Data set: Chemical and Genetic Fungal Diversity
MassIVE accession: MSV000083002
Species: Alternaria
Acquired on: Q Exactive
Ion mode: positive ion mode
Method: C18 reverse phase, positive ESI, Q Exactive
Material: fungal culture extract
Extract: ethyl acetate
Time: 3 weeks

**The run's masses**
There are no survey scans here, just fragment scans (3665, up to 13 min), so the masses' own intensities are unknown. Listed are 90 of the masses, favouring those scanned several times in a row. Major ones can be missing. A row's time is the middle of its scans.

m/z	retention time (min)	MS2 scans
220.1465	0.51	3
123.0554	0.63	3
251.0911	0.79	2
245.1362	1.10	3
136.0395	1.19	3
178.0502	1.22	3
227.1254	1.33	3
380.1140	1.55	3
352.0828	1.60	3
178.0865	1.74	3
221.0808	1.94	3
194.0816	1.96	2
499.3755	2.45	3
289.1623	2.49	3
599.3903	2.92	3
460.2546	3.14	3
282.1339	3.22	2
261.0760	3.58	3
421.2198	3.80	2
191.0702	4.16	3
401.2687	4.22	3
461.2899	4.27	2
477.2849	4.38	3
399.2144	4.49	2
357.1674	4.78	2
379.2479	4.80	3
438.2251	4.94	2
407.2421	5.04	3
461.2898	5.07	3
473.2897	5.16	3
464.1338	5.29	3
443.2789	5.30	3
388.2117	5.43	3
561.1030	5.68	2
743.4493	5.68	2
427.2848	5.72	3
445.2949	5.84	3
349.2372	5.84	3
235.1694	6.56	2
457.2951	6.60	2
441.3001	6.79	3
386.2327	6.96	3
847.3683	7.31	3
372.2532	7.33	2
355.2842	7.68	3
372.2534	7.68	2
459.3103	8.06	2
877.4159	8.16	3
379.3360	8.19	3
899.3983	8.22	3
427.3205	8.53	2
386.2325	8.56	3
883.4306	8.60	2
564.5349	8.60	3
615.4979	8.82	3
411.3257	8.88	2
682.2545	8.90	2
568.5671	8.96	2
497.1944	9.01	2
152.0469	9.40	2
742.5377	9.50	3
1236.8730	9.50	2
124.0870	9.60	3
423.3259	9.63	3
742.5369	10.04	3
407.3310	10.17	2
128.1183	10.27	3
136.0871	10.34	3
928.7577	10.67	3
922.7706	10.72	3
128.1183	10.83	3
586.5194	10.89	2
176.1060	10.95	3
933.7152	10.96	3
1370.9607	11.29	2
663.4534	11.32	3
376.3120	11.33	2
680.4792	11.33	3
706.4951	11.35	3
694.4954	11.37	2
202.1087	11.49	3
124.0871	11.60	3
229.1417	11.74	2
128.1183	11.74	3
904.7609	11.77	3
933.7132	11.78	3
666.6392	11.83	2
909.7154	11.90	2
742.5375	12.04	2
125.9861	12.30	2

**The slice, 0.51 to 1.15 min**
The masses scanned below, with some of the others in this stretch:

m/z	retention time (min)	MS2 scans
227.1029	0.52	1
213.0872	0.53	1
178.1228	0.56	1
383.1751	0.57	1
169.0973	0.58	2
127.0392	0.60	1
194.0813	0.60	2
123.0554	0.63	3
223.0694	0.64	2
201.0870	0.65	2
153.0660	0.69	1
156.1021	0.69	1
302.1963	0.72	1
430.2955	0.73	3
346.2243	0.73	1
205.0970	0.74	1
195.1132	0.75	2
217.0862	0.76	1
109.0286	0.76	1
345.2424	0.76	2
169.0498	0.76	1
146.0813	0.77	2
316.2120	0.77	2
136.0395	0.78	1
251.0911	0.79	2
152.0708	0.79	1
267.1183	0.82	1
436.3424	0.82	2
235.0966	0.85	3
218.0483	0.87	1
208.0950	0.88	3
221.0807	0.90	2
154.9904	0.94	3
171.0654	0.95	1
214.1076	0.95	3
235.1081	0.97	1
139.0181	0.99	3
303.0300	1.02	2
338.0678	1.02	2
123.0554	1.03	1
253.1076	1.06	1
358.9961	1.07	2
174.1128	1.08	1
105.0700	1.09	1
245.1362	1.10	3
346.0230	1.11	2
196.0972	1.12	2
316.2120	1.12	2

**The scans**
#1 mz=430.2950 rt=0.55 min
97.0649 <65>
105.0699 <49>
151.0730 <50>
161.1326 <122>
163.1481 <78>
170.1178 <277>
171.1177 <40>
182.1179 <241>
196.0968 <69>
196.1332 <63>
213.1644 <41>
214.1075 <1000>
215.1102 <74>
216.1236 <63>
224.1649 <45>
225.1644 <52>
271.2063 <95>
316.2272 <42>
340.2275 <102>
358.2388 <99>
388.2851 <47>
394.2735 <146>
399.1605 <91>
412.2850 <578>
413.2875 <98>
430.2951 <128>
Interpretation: Losses: H2O (water) to 412.2850. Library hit: CCC(C)c1c(O)c(C(=O)C2C3C(C)CC(C)CC3C=CC2C2(C)OC2C)c(O)n1C; C26H39NO4; [M+H]+.

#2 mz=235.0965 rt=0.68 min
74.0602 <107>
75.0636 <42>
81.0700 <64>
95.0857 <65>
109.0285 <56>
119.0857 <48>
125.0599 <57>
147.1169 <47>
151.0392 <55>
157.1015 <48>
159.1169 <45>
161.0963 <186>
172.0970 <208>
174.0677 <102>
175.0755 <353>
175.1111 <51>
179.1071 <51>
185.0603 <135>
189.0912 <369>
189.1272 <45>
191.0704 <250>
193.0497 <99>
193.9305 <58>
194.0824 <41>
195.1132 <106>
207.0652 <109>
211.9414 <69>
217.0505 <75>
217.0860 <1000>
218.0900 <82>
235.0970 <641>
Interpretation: Assigned ions: 217.0860 C13H13O3+, 191.0704 C11H11O3+, 189.0912 C12H13O2+, 175.0755 C11H11O2+. C13H15O4+; most likely C13H14O4 as [M+H]+. No structure assigned.

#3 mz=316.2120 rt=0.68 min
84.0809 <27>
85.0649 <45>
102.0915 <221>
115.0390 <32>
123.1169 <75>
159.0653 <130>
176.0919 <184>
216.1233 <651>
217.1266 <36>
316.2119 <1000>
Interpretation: Peaks explained: 216.1233 C10H18NO4+, 176.0919 C7H14NO4+, 159.0653 C7H11O4+, 123.1169 C9H15+, 102.0915 C5H12NO+, 85.0649 C5H9O+. Tentatively COC(=O)CCC(=O)OCCN1C(C)(C)CC(O)CC1(C)C (C16H29NO5, [M+H]+).
Candidates for C16H29NO5 [M+H]+, with the chance of each:
- COC(=O)CCC(=O)OCCN1C(C)(C)CC(O)CC1(C)C: 65%
- C=C(CC(=O)OC)OOCCN1C(C)(C)CC(O)CC1(C)C: 6%
- COC(=O)CCC(=O)OCCN1C(C)(C)CCC(O)C1(C)C: 3%
- something else: 26%

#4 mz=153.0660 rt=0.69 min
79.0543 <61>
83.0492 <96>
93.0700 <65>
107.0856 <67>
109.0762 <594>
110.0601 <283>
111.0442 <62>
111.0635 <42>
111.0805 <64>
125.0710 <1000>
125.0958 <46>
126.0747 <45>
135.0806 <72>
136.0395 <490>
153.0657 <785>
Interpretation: Assigned ions: 136.0395 C7H6NO2+, 125.0710 C6H9N2O+, 110.0601 C6H8NO+, 109.0762 C6H9N2+. C7H9N2O2+; most likely C7H8N2O2 as [M+H]+. No structure assigned.

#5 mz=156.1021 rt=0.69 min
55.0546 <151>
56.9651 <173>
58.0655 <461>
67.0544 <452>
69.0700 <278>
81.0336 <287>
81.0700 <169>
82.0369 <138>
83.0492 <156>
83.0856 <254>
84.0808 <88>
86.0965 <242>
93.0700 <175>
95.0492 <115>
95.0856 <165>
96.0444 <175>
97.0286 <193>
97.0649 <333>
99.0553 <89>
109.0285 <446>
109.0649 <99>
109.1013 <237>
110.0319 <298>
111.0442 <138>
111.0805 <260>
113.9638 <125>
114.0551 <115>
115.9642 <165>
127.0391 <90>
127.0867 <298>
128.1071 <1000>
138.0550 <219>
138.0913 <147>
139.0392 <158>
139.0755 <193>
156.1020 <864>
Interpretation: Assigned product ions: 97.0649 C6H9O+, 67.0544 C5H7+. Composition C8H14NO2+; not identified further.

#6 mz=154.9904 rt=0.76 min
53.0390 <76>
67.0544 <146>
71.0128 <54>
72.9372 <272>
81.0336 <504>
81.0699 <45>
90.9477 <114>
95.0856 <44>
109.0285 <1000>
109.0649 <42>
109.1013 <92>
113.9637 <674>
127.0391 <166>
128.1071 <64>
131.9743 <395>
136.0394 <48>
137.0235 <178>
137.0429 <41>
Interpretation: Likely iron adduct ion: FeC4H7N2O+.

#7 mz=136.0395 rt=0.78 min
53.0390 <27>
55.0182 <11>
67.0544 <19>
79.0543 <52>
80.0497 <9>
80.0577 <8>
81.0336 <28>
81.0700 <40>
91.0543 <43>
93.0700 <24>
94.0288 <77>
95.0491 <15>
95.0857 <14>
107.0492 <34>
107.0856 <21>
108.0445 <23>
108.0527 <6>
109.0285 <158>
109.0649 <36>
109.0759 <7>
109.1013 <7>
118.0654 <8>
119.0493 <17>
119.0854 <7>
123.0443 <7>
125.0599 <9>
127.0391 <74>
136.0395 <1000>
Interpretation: Precursor loses HCN to 109.0285, CO to 108.0445, C2H2O to 94.0288. Composition C7H6NO2+; not identified further.

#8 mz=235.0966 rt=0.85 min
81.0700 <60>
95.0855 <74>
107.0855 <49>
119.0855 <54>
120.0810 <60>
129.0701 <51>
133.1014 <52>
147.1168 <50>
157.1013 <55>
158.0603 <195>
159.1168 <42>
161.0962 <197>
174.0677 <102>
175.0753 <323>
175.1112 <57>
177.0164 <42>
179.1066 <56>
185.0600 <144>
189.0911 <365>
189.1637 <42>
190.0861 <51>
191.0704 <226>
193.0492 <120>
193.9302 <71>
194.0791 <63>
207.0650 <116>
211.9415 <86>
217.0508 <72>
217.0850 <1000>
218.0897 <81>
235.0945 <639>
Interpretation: Precursor loses H2O to 217.0850, CH2O2 to 189.0911, C2H4O2 to 175.0753, C2H2O3 to 161.0962. Small ions: 157.1013 C12H13+, 133.1014 C10H13+, 119.0855 C9H11+, 95.0855 C7H11+, 81.0700 C6H9+. No formula scored well. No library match.

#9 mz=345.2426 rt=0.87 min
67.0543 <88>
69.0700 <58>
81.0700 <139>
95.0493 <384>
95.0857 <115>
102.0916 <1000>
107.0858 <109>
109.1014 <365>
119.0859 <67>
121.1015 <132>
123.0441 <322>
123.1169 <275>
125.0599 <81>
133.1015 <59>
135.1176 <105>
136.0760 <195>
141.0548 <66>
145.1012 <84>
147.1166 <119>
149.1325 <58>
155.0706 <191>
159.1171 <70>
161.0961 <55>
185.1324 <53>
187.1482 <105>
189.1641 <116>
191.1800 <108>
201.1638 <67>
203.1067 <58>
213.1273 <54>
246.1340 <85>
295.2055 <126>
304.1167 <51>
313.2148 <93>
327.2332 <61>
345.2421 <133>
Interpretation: Assigned ions: 109.1014 C8H13+, 95.0493 C6H7O+. Composition C22H33O3+; not identified further. Class: Prenol lipids.

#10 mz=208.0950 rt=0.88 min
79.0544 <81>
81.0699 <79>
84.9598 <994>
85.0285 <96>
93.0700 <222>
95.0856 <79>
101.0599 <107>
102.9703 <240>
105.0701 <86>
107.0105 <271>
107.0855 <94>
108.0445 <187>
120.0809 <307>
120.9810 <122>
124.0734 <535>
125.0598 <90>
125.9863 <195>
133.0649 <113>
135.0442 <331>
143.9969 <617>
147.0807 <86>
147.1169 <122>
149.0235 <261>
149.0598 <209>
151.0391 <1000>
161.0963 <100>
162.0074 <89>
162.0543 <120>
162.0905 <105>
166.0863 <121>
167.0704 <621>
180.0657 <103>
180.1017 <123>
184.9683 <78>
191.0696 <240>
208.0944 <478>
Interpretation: Precursor loses NH3 to 191.0696, CH2O2 to 162.0905, C2H6O to 162.0543. Best ion formula, uncertain: C9H15NNaO3+. Another ion of the same compound would help confirm this.

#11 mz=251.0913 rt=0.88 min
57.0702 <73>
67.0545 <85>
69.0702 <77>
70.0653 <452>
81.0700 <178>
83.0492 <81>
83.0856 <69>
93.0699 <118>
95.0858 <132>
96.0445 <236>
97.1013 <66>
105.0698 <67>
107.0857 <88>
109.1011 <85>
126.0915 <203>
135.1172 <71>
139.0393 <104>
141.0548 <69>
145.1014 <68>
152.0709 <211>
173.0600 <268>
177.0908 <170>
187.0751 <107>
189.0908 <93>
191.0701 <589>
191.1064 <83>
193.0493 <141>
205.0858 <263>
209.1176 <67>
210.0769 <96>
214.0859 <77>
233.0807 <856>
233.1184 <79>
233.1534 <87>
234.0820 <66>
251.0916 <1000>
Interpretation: Precursor loses H2O to 233.0807, CH2O2 to 205.0858, C2H4O2 to 191.0701, C2H2O3 to 177.0908. Small ions: 96.0445 C5H6NO+, 95.0858 C7H11+, 93.0699 C7H9+, 81.0700 C6H9+, 70.0653 C4H8N+. No formula scored well. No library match.

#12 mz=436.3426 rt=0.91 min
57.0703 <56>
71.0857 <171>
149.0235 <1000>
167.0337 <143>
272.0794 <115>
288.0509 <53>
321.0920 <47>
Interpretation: Fragment formulas: 167.0337 C8H7O4+, 149.0235 C8H5O3+, 71.0857 C5H11+, 57.0703 C4H9+. C26H46NO4+; most likely C26H42O4 as [M+NH4]+. No structure assigned. Class: Benzene and substituted derivatives.
Candidates for C26H42O4 [M+NH4]+, with the chance of each:
- Dinonyl phthalate, CCCCCCCCCOC(=O)c1ccccc1C(=O)OCCCCCCCCC: 11%
- Octyl decyl phthalate, CCCCCCCCCCOC(=O)c1ccccc1C(=O)OCCCCCCCC: 5%
- 1-O-heptyl 2-O-undecyl benzene-1,2-dicarboxylate, CCCCCCCCCCCOC(=O)c1ccccc1C(=O)OCCCCCCC: 4%
- bis(2-ethylheptyl) benzene-1,2-dicarboxylate, CCCCCC(CC)COC(=O)c1ccccc1C(=O)OCC(CC)CCCCC: 3%
- something else: 77%

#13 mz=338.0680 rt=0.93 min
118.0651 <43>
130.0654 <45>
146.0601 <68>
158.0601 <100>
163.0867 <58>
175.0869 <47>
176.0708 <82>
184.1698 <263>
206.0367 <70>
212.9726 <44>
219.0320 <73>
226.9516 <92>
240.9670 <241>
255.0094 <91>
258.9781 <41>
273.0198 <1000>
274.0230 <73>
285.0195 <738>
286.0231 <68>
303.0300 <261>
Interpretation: Precursor loses H2O + NH3 to 303.0300. C12H18Cl2N3O4+; most likely C12H14Cl2N2O4 as [M+NH4]+. No structure assigned. Class: Benzene and substituted derivatives.
Candidates for C12H14Cl2N2O4 [M+NH4]+, with the chance of each:
- NC(=O)c1ccc(C(O)C(CO)NC(=O)C(Cl)Cl)cc1: 18%
- O=CNc1ccc(C(O)C(CO)NC(=O)C(Cl)Cl)cc1 (in silico): 12%
- something else: 70%

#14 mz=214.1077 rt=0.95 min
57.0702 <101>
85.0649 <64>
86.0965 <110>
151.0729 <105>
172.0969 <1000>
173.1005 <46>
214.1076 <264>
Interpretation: Precursor loses C2H2O to 172.0969. Assigned product ions: 172.0969 C8H14NO3+, 86.0965 C5H12N+, 85.0649 C5H9O+, 57.0702 C4H9+. C10H16NO4+; most likely C10H15NO4 as [M+H]+. No structure assigned.

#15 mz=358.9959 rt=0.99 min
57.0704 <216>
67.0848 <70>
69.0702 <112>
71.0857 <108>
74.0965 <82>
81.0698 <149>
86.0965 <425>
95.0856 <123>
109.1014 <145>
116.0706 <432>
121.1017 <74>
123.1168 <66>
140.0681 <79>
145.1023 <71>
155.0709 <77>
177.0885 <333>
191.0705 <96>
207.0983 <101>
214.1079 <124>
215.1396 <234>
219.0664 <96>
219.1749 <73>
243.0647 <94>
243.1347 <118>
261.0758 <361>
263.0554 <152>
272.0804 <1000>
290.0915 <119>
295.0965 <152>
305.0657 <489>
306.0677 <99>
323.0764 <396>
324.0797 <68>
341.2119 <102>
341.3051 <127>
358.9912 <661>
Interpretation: Elutes with scan 13, and together they fit one molecule, C12H14Cl2N2O4, as [M+NH4]+ there and [M+K]+ here. Without that clue: Small ions: 116.0706 C5H10NO2+, 109.1014 C8H13+, 86.0965 C5H12N+, 81.0698 C6H9+, 57.0704 C4H9+. No formula scored well. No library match.

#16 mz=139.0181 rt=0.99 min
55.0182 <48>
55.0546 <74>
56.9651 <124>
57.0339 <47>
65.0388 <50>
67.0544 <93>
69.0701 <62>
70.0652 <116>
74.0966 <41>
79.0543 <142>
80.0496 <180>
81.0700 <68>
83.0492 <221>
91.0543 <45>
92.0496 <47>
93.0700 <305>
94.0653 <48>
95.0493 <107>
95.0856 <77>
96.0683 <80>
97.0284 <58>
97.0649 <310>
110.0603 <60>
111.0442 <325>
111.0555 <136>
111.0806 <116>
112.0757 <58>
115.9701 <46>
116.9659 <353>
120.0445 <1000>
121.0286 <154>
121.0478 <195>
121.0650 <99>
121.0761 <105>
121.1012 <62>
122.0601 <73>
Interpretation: Small ions: 65.0388 C5H5+. No formula scored well. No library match.

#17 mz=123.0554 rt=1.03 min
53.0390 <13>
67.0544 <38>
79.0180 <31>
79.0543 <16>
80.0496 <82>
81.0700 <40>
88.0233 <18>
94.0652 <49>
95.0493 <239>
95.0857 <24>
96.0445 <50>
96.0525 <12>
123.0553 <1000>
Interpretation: Precursor loses HCN to 96.0445, HNCO to 80.0496. Assigned ions: 96.0445 C5H6NO+, 80.0496 C5H6N+. Composition C6H7N2O+; not identified further.

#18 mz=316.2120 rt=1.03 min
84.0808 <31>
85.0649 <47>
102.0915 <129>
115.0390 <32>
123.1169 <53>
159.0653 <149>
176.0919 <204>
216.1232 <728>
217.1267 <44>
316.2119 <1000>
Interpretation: Assigned product ions: 216.1232 C10H18NO4+, 176.0919 C7H14NO4+, 159.0653 C7H11O4+. Tentatively COC(=O)CCC(=O)OCCN1C(C)(C)CC(O)CC1(C)C (C16H29NO5, [M+H]+).
Candidates for C16H29NO5 [M+H]+, with the chance of each:
- COC(=O)CCC(=O)OCCN1C(C)(C)CC(O)CC1(C)C: 66%
- C=C(CC(=O)OC)OOCCN1C(C)(C)CC(O)CC1(C)C: 6%
- COC(=O)CCC(=O)OCCN1C(C)(C)CCC(O)C1(C)C: 3%
- something else: 25%

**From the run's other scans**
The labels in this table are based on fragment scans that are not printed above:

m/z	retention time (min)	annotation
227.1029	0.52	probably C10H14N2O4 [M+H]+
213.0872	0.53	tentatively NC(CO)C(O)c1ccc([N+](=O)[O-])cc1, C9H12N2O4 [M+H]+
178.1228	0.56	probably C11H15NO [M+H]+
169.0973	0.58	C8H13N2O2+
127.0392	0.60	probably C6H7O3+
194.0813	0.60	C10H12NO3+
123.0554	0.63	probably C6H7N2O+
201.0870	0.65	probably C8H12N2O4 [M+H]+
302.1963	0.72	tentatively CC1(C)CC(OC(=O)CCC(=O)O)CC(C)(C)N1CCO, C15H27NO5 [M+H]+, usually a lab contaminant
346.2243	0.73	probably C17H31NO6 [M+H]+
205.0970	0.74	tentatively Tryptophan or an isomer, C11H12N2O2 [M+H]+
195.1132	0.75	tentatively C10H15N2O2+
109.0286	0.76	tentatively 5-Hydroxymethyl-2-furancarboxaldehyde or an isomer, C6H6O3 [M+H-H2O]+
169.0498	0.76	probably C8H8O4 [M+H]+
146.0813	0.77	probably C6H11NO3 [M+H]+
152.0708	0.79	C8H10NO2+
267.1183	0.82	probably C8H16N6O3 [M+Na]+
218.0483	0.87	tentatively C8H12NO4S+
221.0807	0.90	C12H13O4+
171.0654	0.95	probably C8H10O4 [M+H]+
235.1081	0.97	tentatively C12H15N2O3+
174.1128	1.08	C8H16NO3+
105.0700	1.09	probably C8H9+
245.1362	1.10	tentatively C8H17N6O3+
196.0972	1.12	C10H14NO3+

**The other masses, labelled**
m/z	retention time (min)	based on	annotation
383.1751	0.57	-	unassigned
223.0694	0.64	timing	probably [M+Na]+ of the molecule that gives 201.0870 (C8H12N2O4)
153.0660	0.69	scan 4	probably C7H8N2O2 [M+H]+
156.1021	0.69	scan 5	C8H14NO2+
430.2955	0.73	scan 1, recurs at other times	putatively CCC(C)c1c(O)c(C(=O)C2C3C(C)CC(C)CC3C=CC2C2(C)OC2C)c(O)n1C, C26H39NO4 [M+H]+ (perhaps background, or a peak's tail)
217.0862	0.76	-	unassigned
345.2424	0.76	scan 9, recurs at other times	C22H33O3+ (perhaps background, or a peak's tail)
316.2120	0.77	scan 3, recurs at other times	tentatively COC(=O)CCC(=O)OCCN1C(C)(C)CC(O)CC1(C)C, C16H29NO5 [M+H]+, usually a lab contaminant (perhaps background, or a peak's tail)
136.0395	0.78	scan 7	probably C7H6NO2+
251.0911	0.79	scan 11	unassigned
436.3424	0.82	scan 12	probably C26H42O4 [M+NH4]+
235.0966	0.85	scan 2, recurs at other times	probably C13H14O4 [M+H]+ (perhaps background, or a peak's tail)
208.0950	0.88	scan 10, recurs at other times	tentatively C9H15NNaO3+ (perhaps background, or a peak's tail)
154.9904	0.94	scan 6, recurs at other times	probably an iron adduct ion (perhaps background, or a peak's tail)
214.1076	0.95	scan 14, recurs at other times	probably C10H15NO4 [M+H]+ (perhaps background, or a peak's tail)
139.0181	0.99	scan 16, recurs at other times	unassigned (perhaps background, or a peak's tail)
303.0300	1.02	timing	probably [M+H-H2O]+ of the molecule that gives 338.0678 (C12H14Cl2N2O4)
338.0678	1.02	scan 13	probably C12H14Cl2N2O4 [M+NH4]+
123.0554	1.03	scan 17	probably C6H7N2O+
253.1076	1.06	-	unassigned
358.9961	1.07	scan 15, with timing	probably [M+K]+ of the molecule that gives 338.0678 (C12H14Cl2N2O4)
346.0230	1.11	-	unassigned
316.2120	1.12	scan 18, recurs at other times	tentatively COC(=O)CCC(=O)OCCN1C(C)(C)CC(O)CC1(C)C, C16H29NO5 [M+H]+, usually a lab contaminant (perhaps background, or a peak's tail)

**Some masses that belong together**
- At 0.65 min, 2 masses probably come from one molecule, C8H12N2O4: 201.0870 [M+H]+ and 223.0694 [M+Na]+.
- At 1.02 min, 3 masses probably come from one molecule, C12H14Cl2N2O4: 338.0678 [M+NH4]+, 358.9961 [M+K]+ and 303.0300 [M+H-H2O]+.